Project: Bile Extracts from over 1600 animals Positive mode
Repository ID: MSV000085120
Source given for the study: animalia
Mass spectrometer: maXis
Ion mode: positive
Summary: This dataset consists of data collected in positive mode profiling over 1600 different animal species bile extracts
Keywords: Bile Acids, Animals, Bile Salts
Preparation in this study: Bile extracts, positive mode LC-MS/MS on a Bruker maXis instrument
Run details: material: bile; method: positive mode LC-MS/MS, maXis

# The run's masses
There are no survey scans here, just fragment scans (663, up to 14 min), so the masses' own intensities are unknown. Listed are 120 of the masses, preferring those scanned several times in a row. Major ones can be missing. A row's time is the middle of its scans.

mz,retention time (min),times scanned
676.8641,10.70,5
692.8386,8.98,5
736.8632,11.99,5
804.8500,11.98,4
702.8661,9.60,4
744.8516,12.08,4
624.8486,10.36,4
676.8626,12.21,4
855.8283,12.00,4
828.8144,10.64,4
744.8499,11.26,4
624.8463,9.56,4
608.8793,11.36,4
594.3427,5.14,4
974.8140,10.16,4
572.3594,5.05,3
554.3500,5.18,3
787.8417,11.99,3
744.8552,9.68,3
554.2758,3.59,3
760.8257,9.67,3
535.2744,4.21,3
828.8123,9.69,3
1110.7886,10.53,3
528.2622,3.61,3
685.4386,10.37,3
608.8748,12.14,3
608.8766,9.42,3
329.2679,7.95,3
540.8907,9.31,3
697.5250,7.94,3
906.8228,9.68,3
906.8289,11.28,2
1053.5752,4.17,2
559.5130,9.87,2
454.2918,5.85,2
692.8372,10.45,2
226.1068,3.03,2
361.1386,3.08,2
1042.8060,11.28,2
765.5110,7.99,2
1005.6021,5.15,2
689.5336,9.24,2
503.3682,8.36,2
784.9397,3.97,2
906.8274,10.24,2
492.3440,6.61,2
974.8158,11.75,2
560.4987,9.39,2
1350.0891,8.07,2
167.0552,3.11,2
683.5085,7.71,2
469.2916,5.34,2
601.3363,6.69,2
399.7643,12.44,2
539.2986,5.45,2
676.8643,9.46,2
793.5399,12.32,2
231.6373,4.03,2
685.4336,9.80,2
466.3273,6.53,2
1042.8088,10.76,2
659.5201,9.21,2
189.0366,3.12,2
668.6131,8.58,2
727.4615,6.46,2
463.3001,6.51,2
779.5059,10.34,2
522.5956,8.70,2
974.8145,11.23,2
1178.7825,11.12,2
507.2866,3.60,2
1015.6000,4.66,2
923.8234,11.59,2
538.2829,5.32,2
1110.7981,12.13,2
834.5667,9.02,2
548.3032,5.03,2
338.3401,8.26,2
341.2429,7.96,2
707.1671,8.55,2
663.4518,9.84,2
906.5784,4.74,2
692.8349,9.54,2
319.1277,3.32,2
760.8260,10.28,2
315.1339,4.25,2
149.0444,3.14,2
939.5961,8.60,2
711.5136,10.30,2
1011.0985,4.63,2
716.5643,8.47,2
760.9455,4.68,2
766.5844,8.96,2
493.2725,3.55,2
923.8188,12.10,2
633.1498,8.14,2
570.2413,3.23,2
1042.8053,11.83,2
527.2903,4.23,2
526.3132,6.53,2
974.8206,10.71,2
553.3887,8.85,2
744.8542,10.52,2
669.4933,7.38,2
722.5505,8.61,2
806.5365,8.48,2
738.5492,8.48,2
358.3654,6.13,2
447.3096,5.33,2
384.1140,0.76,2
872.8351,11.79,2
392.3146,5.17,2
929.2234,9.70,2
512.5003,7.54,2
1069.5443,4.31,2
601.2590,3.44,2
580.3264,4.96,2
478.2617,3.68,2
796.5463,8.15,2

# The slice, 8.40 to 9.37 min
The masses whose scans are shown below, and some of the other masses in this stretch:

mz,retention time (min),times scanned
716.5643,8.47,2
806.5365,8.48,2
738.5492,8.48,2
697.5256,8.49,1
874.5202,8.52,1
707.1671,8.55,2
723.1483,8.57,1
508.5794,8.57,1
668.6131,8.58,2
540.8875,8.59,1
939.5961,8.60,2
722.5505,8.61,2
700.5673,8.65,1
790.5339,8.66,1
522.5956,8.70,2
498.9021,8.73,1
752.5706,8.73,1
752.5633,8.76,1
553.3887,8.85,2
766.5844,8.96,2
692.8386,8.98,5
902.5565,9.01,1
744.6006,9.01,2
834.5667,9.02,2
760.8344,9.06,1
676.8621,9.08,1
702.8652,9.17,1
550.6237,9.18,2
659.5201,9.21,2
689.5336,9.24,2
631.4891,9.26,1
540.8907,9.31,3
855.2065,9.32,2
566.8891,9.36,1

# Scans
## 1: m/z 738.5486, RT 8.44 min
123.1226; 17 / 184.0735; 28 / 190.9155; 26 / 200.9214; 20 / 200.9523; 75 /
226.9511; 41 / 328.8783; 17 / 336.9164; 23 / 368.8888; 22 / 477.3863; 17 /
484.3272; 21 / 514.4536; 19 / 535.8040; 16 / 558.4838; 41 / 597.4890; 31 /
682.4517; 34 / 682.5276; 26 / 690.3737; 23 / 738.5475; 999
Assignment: Ion formula probably C42H77NO7P+. This scan alone may not settle the call.

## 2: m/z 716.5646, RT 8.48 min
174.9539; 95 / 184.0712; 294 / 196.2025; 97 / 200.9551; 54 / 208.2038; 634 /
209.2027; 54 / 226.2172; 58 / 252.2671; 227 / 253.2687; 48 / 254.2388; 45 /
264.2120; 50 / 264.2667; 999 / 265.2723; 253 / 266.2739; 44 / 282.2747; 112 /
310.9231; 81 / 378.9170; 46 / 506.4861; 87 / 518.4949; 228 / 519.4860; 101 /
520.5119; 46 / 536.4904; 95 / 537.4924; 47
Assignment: Ion C40H78NO9+, likely [M+H]+ of C40H77NO9; structure open.
Annotated peaks: m/z 208.2038 C14H26N+ | m/z 226.2172 C14H28NO+ | m/z 252.2671 C17H34N+ | m/z 264.2667 C18H34N+ | m/z 518.4949 C34H64NO2+ | m/z 520.5119 C34H66NO2+

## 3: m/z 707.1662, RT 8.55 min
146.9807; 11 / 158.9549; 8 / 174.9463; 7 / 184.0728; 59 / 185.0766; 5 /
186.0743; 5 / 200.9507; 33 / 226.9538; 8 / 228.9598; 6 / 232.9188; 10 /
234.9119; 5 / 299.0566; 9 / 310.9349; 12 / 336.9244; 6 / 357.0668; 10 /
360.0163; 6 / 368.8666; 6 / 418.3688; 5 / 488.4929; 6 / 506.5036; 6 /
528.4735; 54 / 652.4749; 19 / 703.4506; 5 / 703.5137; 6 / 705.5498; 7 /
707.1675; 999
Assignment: Reads as siloxane background ion. This scan alone may not settle the call.

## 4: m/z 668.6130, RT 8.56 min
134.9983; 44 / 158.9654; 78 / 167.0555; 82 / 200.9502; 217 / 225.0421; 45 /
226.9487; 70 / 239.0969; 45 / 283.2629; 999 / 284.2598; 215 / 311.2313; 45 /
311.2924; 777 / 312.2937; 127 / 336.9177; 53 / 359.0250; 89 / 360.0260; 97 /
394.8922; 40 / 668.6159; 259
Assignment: Ion formula probably C41H82NO5+. This scan alone may not settle the call.
Annotated peaks: m/z 283.2629 C18H35O2+ | m/z 284.2598 C17H34NO2+ | m/z 311.2924 C20H39O2+ | m/z 668.6159 C41H82NO5+ (precursor)

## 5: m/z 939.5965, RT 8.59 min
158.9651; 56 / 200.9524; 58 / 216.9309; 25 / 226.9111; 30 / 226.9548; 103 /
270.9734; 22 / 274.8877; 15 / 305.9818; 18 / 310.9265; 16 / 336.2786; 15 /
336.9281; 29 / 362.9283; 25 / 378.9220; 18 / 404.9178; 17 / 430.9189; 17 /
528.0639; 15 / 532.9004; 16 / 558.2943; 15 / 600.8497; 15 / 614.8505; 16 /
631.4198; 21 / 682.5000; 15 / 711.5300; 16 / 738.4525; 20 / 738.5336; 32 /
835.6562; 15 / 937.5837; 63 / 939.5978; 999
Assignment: Ion formula probably C51H88O13P+. This scan alone may not settle the call.

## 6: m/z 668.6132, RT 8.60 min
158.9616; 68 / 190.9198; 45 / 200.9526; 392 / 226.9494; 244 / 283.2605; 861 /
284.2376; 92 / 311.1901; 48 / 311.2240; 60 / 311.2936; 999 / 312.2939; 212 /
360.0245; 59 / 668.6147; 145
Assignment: Ion formula probably C41H82NO5+.
Annotated peaks: m/z 283.2605 C18H35O2+ | m/z 284.2376 C20H30N+ | m/z 311.2936 C20H39O2+ | m/z 668.6147 C41H82NO5+ (precursor)

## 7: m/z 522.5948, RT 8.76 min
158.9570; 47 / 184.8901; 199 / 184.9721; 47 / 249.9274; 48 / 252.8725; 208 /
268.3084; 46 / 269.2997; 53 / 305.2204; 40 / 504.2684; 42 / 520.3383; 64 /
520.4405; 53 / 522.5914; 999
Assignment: Reads as inorganic or metal-containing ion. This scan alone may not settle the call.

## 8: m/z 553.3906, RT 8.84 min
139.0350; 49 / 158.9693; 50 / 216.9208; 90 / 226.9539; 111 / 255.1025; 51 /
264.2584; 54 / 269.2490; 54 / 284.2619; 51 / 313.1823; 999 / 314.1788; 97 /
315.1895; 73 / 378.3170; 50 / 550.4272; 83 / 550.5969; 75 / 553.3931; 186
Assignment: Ion formula probably C30H58NaO5S+. This scan alone may not settle the call.
Candidates for C30H58O5S [M+Na]+, with the chance of each: 0.24 Didodecyl 3,3'-sulphinylbispropionate, CCCCCCCCCCCCOC(=O)CC[S+]([O-])CCC(=O)OCCCCCCCCCCCC | 0.76 none of these
Annotated peaks: m/z 139.0350 C5H8NaO3+ | m/z 269.2490 C17H33O2+ | m/z 553.3931 C30H58NaO5S+ (precursor)

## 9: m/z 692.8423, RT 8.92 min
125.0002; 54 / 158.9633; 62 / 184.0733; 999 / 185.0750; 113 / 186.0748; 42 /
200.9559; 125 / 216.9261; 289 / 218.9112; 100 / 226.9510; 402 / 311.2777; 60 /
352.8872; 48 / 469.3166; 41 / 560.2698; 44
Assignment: Reads as inorganic or metal-containing ion. This scan alone may not settle the call.

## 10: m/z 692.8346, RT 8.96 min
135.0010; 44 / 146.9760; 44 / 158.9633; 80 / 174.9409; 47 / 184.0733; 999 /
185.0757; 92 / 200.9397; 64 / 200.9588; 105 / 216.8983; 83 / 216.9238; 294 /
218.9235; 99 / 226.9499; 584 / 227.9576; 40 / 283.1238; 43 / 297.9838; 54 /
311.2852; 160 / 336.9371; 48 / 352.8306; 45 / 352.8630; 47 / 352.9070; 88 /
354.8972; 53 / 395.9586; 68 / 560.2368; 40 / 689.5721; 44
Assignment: Reads as inorganic or metal-containing ion.

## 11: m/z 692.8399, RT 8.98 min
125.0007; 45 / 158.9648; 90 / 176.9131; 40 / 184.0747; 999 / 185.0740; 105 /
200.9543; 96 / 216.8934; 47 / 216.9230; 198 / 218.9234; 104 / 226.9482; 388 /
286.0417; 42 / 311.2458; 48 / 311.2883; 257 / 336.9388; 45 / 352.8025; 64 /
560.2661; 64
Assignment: Reads as inorganic or metal-containing ion.

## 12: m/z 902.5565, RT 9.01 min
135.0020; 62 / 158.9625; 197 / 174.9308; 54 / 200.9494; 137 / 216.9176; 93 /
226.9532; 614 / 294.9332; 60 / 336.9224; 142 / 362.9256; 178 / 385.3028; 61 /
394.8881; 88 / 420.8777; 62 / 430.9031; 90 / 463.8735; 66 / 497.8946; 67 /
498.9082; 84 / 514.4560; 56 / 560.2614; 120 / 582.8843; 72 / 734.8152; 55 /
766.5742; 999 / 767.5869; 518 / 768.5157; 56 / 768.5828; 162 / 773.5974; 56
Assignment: Ion formula probably C45H84NNaO13P+. The selected precursor is its M+2 isotope peak.

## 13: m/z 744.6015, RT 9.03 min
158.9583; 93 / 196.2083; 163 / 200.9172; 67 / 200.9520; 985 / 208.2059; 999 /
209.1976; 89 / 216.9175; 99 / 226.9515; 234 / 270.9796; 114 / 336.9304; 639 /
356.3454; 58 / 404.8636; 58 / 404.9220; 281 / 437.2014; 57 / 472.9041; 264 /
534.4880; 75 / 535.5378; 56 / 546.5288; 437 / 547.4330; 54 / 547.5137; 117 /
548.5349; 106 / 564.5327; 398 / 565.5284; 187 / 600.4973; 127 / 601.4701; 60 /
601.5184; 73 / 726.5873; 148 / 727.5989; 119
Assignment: Ion formula probably C42H82NO9+. This scan alone may not settle the call. Much of the strong signal is not assigned to this ion.

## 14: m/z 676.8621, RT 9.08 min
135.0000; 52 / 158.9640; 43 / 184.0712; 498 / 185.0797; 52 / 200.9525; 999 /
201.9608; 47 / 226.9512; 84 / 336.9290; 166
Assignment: Reads as inorganic or metal-containing ion.

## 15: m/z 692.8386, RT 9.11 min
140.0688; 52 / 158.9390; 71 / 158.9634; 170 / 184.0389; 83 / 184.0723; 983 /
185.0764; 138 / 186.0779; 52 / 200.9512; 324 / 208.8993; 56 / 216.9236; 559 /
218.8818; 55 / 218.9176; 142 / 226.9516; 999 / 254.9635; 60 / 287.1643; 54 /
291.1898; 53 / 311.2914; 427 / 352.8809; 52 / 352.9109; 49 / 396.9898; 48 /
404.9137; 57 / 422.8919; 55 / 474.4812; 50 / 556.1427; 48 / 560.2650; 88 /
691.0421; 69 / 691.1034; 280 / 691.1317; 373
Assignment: Reads as inorganic or metal-containing ion.

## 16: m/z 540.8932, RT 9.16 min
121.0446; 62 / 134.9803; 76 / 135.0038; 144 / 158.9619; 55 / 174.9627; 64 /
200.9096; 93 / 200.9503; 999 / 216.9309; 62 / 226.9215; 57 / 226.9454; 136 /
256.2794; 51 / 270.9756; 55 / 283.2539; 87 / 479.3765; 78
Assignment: Reads as inorganic or metal-containing ion. This scan alone may not settle the call.

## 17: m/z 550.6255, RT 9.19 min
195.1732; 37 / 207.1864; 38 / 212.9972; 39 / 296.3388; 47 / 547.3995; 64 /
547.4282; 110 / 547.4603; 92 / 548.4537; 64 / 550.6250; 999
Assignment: Ion formula probably C38H80N+. This scan alone may not settle the call.

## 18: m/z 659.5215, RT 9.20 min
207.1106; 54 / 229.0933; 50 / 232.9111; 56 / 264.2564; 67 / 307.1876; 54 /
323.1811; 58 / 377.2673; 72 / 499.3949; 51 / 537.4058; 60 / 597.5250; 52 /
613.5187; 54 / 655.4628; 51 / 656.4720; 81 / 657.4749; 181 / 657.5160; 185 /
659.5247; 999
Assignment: Ion formula probably C39H72NaO6+. This scan alone may not settle the call.

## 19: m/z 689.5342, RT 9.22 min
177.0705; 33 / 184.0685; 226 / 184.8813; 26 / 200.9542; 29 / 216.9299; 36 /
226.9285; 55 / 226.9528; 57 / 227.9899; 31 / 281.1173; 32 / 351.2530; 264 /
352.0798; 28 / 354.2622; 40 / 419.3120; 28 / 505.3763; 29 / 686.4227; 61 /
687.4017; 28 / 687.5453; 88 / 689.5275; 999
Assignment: Ion formula probably C40H74NaO7+.
Annotated peaks: m/z 177.0705 C14H9+ | m/z 689.5275 C40H74NaO7+ (precursor)

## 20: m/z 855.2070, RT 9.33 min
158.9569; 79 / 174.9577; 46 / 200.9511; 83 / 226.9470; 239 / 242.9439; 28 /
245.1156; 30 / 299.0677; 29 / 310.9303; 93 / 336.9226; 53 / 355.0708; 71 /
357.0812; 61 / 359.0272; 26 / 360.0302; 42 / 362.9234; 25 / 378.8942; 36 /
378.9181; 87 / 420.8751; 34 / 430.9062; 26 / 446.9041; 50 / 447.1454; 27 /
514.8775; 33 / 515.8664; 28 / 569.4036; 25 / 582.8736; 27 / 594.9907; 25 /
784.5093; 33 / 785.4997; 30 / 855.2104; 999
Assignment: Ion formula probably C42H40NaO18+. This scan alone may not settle the call.

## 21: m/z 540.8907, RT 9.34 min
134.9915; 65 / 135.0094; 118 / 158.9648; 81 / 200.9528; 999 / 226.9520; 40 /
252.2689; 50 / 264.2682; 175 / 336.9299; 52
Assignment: Reads as inorganic or metal-containing ion.

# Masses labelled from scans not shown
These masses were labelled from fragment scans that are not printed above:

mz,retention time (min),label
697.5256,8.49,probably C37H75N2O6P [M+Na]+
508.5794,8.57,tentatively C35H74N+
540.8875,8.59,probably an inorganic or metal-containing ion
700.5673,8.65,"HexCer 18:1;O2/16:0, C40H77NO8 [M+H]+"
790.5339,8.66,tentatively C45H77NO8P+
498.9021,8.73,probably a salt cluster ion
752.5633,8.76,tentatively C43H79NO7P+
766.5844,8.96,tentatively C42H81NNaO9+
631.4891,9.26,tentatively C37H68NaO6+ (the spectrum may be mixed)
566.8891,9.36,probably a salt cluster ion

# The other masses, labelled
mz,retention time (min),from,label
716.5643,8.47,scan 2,probably C40H77NO9 [M+H]+
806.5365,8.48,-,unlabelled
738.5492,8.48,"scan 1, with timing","tentatively C42H77NO7P+, though it may just be [M+Na]+ of the molecule that gives 716.5643 (C40H77NO9)"
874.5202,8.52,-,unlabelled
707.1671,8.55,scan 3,probably a siloxane background ion
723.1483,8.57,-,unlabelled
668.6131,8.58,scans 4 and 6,tentatively C41H82NO5+
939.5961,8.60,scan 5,tentatively C51H88O13P+
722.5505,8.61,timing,probably [M+Na]+ of the molecule that gives 700.5673 (HexCer 18:1;O2/16:0)
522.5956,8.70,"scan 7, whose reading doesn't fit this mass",unlabelled
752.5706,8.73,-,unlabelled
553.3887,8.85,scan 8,tentatively C30H58NaO5S+
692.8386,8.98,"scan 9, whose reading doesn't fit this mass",unlabelled
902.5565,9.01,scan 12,perhaps an isotope peak of C45H84NNaO13P+
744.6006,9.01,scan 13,tentatively C42H82NO9+ (the spectrum may be mixed)
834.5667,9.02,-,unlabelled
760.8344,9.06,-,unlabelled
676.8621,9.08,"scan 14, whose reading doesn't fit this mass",unlabelled
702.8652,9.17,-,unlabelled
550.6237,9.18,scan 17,tentatively C38H80N+
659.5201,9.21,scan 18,tentatively C39H72NaO6+
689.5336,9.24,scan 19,tentatively C40H74NaO7+
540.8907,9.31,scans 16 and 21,probably an inorganic or metal-containing ion
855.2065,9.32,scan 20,tentatively C42H40NaO18+

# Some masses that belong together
- At 8.65 min, 2 masses probably come from one molecule, HexCer 18:1;O2/16:0 (C40H77NO8): 700.5673 [M+H]+ and 722.5505 [M+Na]+.